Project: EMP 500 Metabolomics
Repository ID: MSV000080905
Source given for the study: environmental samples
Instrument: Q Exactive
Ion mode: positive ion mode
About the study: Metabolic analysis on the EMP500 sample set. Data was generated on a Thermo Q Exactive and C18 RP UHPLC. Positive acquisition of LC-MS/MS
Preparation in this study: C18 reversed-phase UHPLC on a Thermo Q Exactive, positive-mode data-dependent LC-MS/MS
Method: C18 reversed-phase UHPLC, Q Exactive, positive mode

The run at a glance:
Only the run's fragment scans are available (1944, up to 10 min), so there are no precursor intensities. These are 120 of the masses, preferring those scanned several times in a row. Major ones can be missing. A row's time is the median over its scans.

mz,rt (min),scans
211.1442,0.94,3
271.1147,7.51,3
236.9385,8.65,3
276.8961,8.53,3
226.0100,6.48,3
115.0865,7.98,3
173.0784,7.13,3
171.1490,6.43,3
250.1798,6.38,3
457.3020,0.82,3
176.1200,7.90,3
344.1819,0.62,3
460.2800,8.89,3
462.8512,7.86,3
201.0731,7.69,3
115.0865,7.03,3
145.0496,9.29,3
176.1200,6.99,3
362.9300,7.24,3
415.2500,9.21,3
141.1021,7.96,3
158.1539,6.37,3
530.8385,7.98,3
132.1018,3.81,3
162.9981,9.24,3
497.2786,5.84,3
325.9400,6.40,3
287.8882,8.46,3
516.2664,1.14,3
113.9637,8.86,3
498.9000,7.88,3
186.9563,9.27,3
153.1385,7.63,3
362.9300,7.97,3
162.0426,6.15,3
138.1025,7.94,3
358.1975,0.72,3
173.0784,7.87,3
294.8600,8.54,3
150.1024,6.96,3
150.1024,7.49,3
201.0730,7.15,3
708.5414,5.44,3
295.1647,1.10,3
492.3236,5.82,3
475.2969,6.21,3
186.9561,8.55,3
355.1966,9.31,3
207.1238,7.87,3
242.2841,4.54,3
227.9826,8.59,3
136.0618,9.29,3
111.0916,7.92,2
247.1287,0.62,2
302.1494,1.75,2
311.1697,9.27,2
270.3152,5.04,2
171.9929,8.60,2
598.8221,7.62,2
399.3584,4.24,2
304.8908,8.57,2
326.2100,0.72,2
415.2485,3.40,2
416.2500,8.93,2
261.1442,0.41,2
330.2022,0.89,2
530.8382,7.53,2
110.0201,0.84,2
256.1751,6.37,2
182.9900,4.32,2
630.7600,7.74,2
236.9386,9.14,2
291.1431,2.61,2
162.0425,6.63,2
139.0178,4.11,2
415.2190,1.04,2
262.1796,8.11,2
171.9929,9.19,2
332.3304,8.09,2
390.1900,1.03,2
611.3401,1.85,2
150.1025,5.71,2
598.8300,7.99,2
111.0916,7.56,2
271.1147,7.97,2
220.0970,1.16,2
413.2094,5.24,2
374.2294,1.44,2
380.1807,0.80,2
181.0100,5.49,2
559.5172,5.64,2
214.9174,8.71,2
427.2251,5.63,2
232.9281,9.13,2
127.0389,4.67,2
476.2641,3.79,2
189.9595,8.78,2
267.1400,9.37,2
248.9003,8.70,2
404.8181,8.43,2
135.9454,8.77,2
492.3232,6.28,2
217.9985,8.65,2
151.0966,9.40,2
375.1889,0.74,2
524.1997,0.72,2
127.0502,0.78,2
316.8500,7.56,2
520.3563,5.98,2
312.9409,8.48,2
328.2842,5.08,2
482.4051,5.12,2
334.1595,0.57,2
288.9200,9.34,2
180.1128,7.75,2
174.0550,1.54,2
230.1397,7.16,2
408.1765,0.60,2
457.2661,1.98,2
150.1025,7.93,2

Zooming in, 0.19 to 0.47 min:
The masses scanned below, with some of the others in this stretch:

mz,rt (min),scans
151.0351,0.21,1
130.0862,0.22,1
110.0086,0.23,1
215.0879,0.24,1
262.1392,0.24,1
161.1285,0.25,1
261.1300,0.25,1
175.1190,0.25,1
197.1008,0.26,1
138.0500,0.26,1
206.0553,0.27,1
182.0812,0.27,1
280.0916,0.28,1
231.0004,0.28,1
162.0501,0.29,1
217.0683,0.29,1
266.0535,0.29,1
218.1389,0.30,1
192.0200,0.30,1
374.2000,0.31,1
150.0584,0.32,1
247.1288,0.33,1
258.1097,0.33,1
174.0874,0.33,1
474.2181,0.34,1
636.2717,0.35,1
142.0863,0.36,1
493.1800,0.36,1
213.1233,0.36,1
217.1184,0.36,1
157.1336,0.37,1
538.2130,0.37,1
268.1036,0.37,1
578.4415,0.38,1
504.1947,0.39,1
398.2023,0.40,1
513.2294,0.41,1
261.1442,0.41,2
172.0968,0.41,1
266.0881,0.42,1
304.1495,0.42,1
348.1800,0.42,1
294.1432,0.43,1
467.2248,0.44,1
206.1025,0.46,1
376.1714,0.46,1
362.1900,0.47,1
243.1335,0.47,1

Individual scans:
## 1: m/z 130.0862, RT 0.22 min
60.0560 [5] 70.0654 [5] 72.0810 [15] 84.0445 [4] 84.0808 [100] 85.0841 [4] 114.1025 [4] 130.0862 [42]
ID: Ion formula C6H12NO2+; adduct and structure open. Possibly formed in the source.
Peaks:
- 130.0862: precursor
- 84.0808: C5H10N+ (CH2O2 lost)
- 72.0810: C4H10N+ (C2H2O2 lost)
- 70.0654: C4H8N+ (C2H4O2 lost)

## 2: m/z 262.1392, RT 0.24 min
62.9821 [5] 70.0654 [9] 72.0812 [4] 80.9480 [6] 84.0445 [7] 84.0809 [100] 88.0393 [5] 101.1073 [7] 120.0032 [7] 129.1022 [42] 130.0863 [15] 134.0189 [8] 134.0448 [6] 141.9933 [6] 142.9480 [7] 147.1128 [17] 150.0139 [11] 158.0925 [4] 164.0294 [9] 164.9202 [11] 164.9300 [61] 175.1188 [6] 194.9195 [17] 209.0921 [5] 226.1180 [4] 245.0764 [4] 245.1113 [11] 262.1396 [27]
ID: Likely formula C10H19N3O5 ([M+H]+, ion C10H20N3O5+). Class: Carboxylic acids and derivatives.
Peaks:
- 262.1396: precursor
- 209.0921: C10H13N2O3+ (2 H2O + NH3 lost)
- 164.0294: C3H6N3O5+ (C7H14 lost)
- 158.0925: C6H12N3O2+
- 147.1128: C6H15N2O2+
- 134.0448: C4H8NO4+
- 130.0863: C6H12NO2+
- 129.1022: C6H13N2O+
- 101.1073: C5H13N2+
- 88.0393: C3H6NO2+
- 84.0809: C5H10N+
- 84.0445: C4H6NO+
- 70.0654: C4H8N+
Structure candidates for C10H19N3O5 [M+H]+, most likely first:
- Alpha-Aspartyl-lysine, NCCCCC(NC(=O)C(N)CC(=O)O)C(=O)O (0.21)
- H-Lys-Asp-OH, NCCCCC(N)C(=O)NC(CC(=O)O)C(=O)O (0.18)
- Aspartylysine, NCCCCC(NC(=O)CC(N)C(=O)O)C(=O)O (0.04)
- other (0.57)

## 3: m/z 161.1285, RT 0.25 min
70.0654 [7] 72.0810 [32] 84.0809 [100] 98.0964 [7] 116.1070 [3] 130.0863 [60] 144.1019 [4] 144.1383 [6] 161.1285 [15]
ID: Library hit: N-Methyllysine; C7H16N2O2; [M+H]+; CNCCCCC(N)C(=O)O. Stereochemistry is not determined.
Peaks:
- 161.1285: precursor
- 144.1019: C7H14NO2+ (NH3 lost)
- 130.0863: C6H12NO2+ (CH5N lost)
- 116.1070: C6H14NO+ (CH3NO lost)
- 98.0964: C6H12N+ (CH5NO2 lost)
- 84.0809: C5H10N+ (C2H7NO2 lost)

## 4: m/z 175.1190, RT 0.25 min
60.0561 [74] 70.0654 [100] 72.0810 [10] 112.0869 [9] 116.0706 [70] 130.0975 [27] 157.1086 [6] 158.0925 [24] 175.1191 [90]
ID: [M+H]+ of Arginine (C6H14N4O2); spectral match. N=C(N)NCCCC(N)C(=O)O.
Peaks:
- 175.1191: precursor
- 158.0925: C6H12N3O2+ (NH3 lost)
- 157.1086: C6H13N4O+ (H2O lost)
- 130.0975: C5H12N3O+ (CH3NO lost)
- 116.0706: C5H10NO2+ (CH5N3 lost)
- 112.0869: C5H10N3+ (CH5NO2 lost)
- 72.0810: C4H10N+
- 70.0654: C4H8N+

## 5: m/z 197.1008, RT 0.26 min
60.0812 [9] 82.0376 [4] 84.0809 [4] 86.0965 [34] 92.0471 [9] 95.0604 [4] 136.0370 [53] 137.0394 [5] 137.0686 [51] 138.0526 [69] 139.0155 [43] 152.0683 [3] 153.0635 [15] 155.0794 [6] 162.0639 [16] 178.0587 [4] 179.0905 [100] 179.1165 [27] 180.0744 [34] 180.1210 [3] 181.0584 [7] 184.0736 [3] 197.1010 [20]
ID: Appears at about the same time as scan 4, and together they fit one molecule, C6H14N4O2, as [M+H]+ there and [M+Na]+ here. Tentative: Arginine (C6H14N4O2, [M+Na]+), N=C(N)NCCCC(N)C(=O)O, or a close isomer.
Peaks:
- 197.1010: precursor
- 180.0744: C6H11N3NaO2+ (NH3 lost)
- 179.0905: C6H12N4NaO+ (H2O lost)
- 155.0794: C5H12N2NaO2+ (CH2N2 lost)
- 138.0526: C5H9NNaO2+ (CH5N3 lost)
- 137.0686: C5H10N2NaO+ (CH4N2O lost)

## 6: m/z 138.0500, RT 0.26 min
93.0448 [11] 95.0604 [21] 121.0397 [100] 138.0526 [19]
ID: Unknown.

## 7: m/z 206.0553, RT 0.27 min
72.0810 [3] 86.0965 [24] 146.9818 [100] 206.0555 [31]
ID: Likely Phosphocholine, C[N+](C)(C)CCOP(=O)([O-])O (C5H14NO4P, [M+Na]+).
Peaks:
- 206.0555: precursor
- 146.9818: C2H5NaO4P+ (C3H9N lost)
- 86.0965: C5H12N+
Structure candidates for C5H14NO4P [M+Na]+, most likely first:
- Phosphocholine, C[N+](C)(C)CCOP(=O)([O-])O (0.89)
- other (0.11)

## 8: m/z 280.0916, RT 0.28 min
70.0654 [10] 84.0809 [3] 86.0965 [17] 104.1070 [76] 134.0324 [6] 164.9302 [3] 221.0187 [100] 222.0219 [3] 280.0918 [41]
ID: C8H20NO6P, seen as [M+Na]+; assigned to Glycero-3-phosphocholine, C[N+](C)(C)CCOP(=O)([O-])OCC(O)CO. Class: Glycerophospholipids.
Peaks:
- 280.0918: precursor
- 221.0187: C5H11NaO6P+ (C3H9N lost)
- 104.1070: C5H14NO+ choline
- 86.0965: C5H12N+
- 70.0654: C4H8N+
Structure candidates for C8H20NO6P [M+Na]+, most likely first:
- Glycero-3-phosphocholine, C[N+](C)(C)CCOP(=O)([O-])OCC(O)CO (0.97)
- other (0.03)

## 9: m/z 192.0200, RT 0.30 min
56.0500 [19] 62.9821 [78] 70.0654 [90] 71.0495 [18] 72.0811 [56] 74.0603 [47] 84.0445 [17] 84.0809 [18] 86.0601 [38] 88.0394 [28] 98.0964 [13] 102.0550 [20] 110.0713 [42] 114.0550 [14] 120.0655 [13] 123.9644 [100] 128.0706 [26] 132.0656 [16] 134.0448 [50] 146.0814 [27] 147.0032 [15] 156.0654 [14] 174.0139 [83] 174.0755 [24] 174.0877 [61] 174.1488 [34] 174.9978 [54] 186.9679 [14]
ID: Small ions: 114.0550 C5H8NO2+.

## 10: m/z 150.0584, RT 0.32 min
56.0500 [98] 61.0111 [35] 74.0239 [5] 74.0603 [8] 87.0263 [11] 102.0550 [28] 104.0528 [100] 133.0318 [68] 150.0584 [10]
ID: Level 2: Methionine | C5H11NO2S | [M+H]+ | CSCCC(N)C(=O)O.
Peaks:
- 150.0584: precursor
- 133.0318: C5H9O2S+ (NH3 lost)
- 104.0528: C4H10NS+ (CH2O2 lost)
- 102.0550: C4H8NO2+ (CH4S lost)
- 87.0263: C4H7S+ (CH5NO2 lost)
- 74.0603: C3H8NO+ (C2H4OS lost)
- 74.0239: C2H4NO2+ (C3H8S lost)
- 61.0111: C2H5S+ (C3H7NO2 lost)
- 56.0500: C3H6N+ (C2H6O2S lost)

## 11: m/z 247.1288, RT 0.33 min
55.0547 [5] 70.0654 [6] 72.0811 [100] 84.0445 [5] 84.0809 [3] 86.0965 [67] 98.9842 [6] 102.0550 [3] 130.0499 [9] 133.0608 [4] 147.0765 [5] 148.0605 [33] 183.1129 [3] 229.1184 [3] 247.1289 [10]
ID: C10H18N2O5, [M+H]+: Val-Glu or an isomer (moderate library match). CC(C)C(N)C(=O)NC(CCC(=O)O)C(=O)O.
Peaks:
- 247.1289: precursor
- 148.0605: C5H10NO4+ (C5H9NO lost)
- 130.0499: C5H8NO3+
- 102.0550: C4H8NO2+
- 84.0445: C4H6NO+
- 72.0811: C4H10N+
- 55.0547: C4H7+

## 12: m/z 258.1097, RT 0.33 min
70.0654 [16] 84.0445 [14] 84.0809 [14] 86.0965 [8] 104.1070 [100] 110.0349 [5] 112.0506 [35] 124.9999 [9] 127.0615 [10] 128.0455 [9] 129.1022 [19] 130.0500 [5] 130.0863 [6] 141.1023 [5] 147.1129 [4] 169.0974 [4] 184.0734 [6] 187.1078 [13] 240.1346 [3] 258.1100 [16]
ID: Elutes with scan 8, and together they fit one molecule, C8H20NO6P, as [M+Na]+ there and [M+H]+ here. So this ion is probably C8H21NO6P+.
Peaks:
- 258.1100: precursor
- 184.0734: C5H15NO4P+ (C3H6O2 lost)
- 130.0863: C6H12NO2+
- 130.0500: C5H8NO3+
- 124.9999: C2H6O4P+
- 104.1070: C5H14NO+
- 86.0965: C5H12N+
- 84.0809: C5H10N+
- 84.0445: C4H6NO+
- 70.0654: C4H8N+

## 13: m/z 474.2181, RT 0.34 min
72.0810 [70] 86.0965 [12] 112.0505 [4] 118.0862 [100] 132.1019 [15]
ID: Tentative formulas, best first: C18H36NO13+, score 0.81. Small ions: 132.1019 C6H14NO2+, 118.0862 C5H12NO2+, 86.0965 C5H12N+, 72.0810 C4H10N+.

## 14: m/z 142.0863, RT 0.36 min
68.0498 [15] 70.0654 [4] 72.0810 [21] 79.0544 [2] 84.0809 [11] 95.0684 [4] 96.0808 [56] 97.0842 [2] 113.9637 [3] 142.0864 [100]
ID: Likely formula C7H11NO2 ([M+H]+, ion C7H12NO2+).
Peaks:
- 142.0864: precursor
- 96.0808: C6H10N+ (CH2O2 lost)
- 84.0809: C5H10N+ (C2H2O2 lost)
- 72.0810: C4H10N+ (C3H2O2 lost)
- 70.0654: C4H8N+ (C3H4O2 lost)
- 68.0498: C4H6N+ (C3H6O2 lost)

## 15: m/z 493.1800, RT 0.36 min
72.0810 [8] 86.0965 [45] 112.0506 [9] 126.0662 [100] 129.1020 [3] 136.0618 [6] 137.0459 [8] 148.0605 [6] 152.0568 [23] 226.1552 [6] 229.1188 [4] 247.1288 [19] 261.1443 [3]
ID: Small ions: 137.0459 C5H5N4O+, 136.0618 C5H6N5+, 126.0662 C5H8N3O+, 112.0506 C4H6N3O+, 86.0965 C5H12N+, 72.0810 C4H10N+. Commonly read as 86.0965 (leucine or isoleucine immonium), though other structures fit.

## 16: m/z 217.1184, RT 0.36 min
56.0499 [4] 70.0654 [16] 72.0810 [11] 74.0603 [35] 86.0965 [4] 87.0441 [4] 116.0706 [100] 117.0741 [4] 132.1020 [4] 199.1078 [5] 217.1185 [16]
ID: Level 2: H-thr-pro-oh | C9H16N2O4 | [M+H]+ | CC(O)C(N)C(=O)N1CCCC1C(=O)O Stereochemistry is not determined.
Peaks:
- 217.1185: precursor
- 199.1078: C9H15N2O3+ (H2O lost)
- 116.0706: C5H10NO2+
- 86.0965: C5H12N+
- 74.0603: C3H8NO+
- 72.0810: C4H10N+
- 70.0654: C4H8N+ pyrrolinium (proline/pyrrolidine immonium)
- 56.0499: C3H6N+

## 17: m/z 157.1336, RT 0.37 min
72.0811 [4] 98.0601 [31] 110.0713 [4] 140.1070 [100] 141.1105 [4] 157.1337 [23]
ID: Ion formula C8H17N2O+; adduct and structure open.
Peaks:
- 157.1337: precursor
- 140.1070: C8H14NO+ (NH3 lost)
- 98.0601: C5H8NO+ (C3H9N lost)
- 72.0811: C4H10N+ (C4H7NO lost)

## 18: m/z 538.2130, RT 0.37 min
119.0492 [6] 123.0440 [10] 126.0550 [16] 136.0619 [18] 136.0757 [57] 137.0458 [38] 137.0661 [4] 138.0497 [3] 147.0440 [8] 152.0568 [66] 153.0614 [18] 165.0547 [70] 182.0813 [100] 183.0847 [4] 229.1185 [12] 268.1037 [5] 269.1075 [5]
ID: Small ions: 137.0458 C5H5N4O+, 136.0757 C8H10NO+, 136.0619 C5H6N5+, 126.0550 C6H8NO2+, 123.0440 C7H7O2+. Commonly read as 136.0757 (tyrosine immonium), 136.0619 (protonated adenine), though other structures fit.

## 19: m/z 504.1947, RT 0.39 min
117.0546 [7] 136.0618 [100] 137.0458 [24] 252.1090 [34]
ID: Ion formula probably C18H34NO15+. A better scan would help confirm this.

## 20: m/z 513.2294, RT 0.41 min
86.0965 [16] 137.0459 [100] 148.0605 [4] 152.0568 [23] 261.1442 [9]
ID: Small ions: 137.0459 C5H5N4O+, 86.0965 C5H12N+. Commonly read as 86.0965 (leucine or isoleucine immonium), though other structures fit.

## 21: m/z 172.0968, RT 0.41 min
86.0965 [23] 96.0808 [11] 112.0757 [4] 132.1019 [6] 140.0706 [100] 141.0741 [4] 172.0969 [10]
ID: Likely formula C8H13NO3 ([M+H]+, ion C8H14NO3+).
Peaks:
- 172.0969: precursor
- 140.0706: C7H10NO2+ (CH4O lost)
- 96.0808: C6H10N+ (C2H4O3 lost)
- 86.0965: C5H12N+ (C3H2O3 lost)

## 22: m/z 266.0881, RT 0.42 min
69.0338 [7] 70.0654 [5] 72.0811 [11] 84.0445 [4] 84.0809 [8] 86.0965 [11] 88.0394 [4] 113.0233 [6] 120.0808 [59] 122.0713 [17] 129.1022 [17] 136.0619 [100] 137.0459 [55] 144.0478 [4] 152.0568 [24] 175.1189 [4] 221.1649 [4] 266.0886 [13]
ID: Likely formula C10H11N5O4 ([M+H]+, ion C10H12N5O4+).
Peaks:
- 266.0886: precursor
- 152.0568: C5H6N5O+
- 137.0459: C5H5N4O+
- 136.0619: C5H6N5+
- 122.0713: C6H8N3+
- 120.0808: C8H10N+
- 113.0233: C5H5O3+
- 88.0394: C3H6NO2+
- 84.0445: C4H6NO+
- 70.0654: C4H8N+
- 69.0338: C4H5O+
Structure candidates for C10H11N5O4 [M+H]+, most likely first:
- Adenosine dialdehyde, Nc1ncnc2c1ncn2C(C=O)OC(C=O)CO (0.10)
- 5'-dehydroadenosine, Nc1ncnc2c1ncn2C1OC(C=O)C(O)C1O (0.06)
- other (0.84)

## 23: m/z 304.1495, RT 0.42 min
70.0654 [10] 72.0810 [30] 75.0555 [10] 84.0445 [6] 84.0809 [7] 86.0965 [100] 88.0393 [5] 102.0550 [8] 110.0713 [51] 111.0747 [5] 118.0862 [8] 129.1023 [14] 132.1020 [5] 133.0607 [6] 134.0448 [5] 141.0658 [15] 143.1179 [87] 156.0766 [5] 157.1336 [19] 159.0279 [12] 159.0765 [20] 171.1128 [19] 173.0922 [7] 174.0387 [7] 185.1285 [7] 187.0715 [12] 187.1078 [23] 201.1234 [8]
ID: Likely formula C12H21N3O6 ([M+H]+, ion C12H22N3O6+).
Peaks:
- 201.1234: C9H17N2O3+
- 187.1078: C8H15N2O3+
- 187.0715: C7H11N2O4+
- 185.1285: C9H17N2O2+
- 173.0922: C7H13N2O3+
- 171.1128: C8H15N2O2+
- 159.0765: C6H11N2O3+
- 159.0279: C4H5N3O4+•
- 157.1336: C8H17N2O+
- 156.0766: C6H10N3O2+
- 143.1179: C7H15N2O+
- 141.0658: C6H9N2O2+
- 134.0448: C4H8NO4+
- 133.0607: C4H9N2O3+
- 132.1020: C6H14NO2+
- 129.1023: C6H13N2O+
- 118.0862: C5H12NO2+
- 110.0713: C5H8N3+
- 102.0550: C4H8NO2+
- 88.0393: C3H6NO2+
- 86.0965: C5H12N+
- 84.0809: C5H10N+
- 84.0445: C4H6NO+
- 75.0555: C2H7N2O+
- 72.0810: C4H10N+
- 70.0654: C4H8N+
Structure candidates for C12H21N3O6 [M+H]+, most likely first:
- Gly-Ile-Asp, CCC(C)C(NC(=O)CN)C(=O)NC(CC(=O)O)C(=O)O (0.09)
- Gly-Leu-Asp, CC(C)CC(NC(=O)CN)C(=O)NC(CC(=O)O)C(=O)O (0.04)
- other (0.87)

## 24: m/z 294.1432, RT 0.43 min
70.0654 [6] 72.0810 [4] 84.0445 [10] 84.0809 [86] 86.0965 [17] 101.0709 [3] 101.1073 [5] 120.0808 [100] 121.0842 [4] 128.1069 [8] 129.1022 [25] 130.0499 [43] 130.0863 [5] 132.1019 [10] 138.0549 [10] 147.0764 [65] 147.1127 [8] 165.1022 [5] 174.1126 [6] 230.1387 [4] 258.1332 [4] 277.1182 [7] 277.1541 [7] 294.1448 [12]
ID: Formula C14H19N3O4, ion [M+H]+. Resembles Phe-Gln (NC(=O)CCC(NC(=O)C(N)Cc1ccccc1)C(=O)O) but not peak for peak; possibly an isomer.
Peaks:
- 294.1448: precursor
- 277.1182: C14H17N2O4+ (NH3 lost)
- 165.1022: C9H13N2O+
- 147.1127: C6H15N2O2+
- 147.0764: C5H11N2O3+
- 138.0549: C7H8NO2+
- 130.0863: C6H12NO2+
- 130.0499: C5H8NO3+
- 129.1022: C6H13N2O+
- 120.0808: C8H10N+
- 101.1073: C5H13N2+
- 101.0709: C4H9N2O+
- 86.0965: C5H12N+
- 84.0809: C5H10N+
- 84.0445: C4H6NO+

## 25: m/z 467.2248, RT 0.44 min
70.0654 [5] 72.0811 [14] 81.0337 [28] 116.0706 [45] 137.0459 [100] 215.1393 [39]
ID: Tentative formulas, best first: C20H31N6O7+, score 0.24. Small ions: 137.0459 C5H5N4O+, 116.0706 C5H10NO2+, 81.0337 C5H5O+, 72.0811 C4H10N+.

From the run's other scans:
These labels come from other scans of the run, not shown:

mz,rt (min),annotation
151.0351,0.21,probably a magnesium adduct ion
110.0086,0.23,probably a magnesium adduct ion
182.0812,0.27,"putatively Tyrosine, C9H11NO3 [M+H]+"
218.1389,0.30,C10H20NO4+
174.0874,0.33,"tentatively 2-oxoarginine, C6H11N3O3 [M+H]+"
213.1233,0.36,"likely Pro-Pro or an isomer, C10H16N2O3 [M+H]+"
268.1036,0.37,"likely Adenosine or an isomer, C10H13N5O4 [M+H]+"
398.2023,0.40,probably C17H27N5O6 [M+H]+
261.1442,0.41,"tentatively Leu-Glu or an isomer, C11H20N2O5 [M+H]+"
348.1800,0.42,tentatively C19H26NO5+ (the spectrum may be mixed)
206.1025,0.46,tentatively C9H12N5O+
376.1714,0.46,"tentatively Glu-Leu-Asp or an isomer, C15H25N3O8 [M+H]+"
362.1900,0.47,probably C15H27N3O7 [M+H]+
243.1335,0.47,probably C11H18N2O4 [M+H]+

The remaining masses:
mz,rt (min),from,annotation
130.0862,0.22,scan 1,C6H12NO2+
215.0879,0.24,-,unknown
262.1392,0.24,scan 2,probably C10H19N3O5 [M+H]+
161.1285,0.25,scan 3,"putatively N-Methyllysine, C7H16N2O2 [M+H]+"
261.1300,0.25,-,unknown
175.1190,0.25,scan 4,"putatively Arginine, C6H14N4O2 [M+H]+"
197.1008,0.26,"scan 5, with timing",probably [M+Na]+ of the molecule that gives 175.1190 (putatively Arginine)
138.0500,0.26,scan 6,unknown
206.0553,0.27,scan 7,"likely Phosphocholine, C5H14NO4P [M+Na]+"
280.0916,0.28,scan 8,"Glycero-3-phosphocholine, C8H20NO6P [M+Na]+"
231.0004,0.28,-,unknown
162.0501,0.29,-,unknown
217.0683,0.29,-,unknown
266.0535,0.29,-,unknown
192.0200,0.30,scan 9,unknown
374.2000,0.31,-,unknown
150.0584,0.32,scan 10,"putatively Methionine, C5H11NO2S [M+H]+"
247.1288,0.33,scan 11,"tentatively Val-Glu or an isomer, C10H18N2O5 [M+H]+"
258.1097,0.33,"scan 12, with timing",probably [M+H]+ of the molecule that gives 280.0916 (Glycero-3-phosphocholine)
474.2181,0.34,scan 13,unknown
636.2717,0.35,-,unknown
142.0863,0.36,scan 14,probably C7H11NO2 [M+H]+
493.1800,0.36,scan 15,unknown
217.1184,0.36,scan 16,"putatively H-thr-pro-oh, C9H16N2O4 [M+H]+"
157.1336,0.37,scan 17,C8H17N2O+
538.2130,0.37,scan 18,unknown
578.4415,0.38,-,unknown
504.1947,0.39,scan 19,tentatively C18H34NO15+
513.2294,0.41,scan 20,unknown
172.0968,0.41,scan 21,probably C8H13NO3 [M+H]+
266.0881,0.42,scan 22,probably C10H11N5O4 [M+H]+
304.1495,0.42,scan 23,probably C12H21N3O6 [M+H]+
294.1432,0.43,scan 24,"tentatively Phe-Gln or an isomer, C14H19N3O4 [M+H]+"
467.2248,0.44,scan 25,unknown

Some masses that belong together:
- At 0.25 min, 2 masses probably come from one molecule, putatively Arginine (C6H14N4O2): 175.1190 [M+H]+ and 197.1008 [M+Na]+.
- At 0.28 min, 2 masses probably come from one molecule, Glycero-3-phosphocholine (C8H20NO6P): 280.0916 [M+Na]+ and 258.1097 [M+H]+.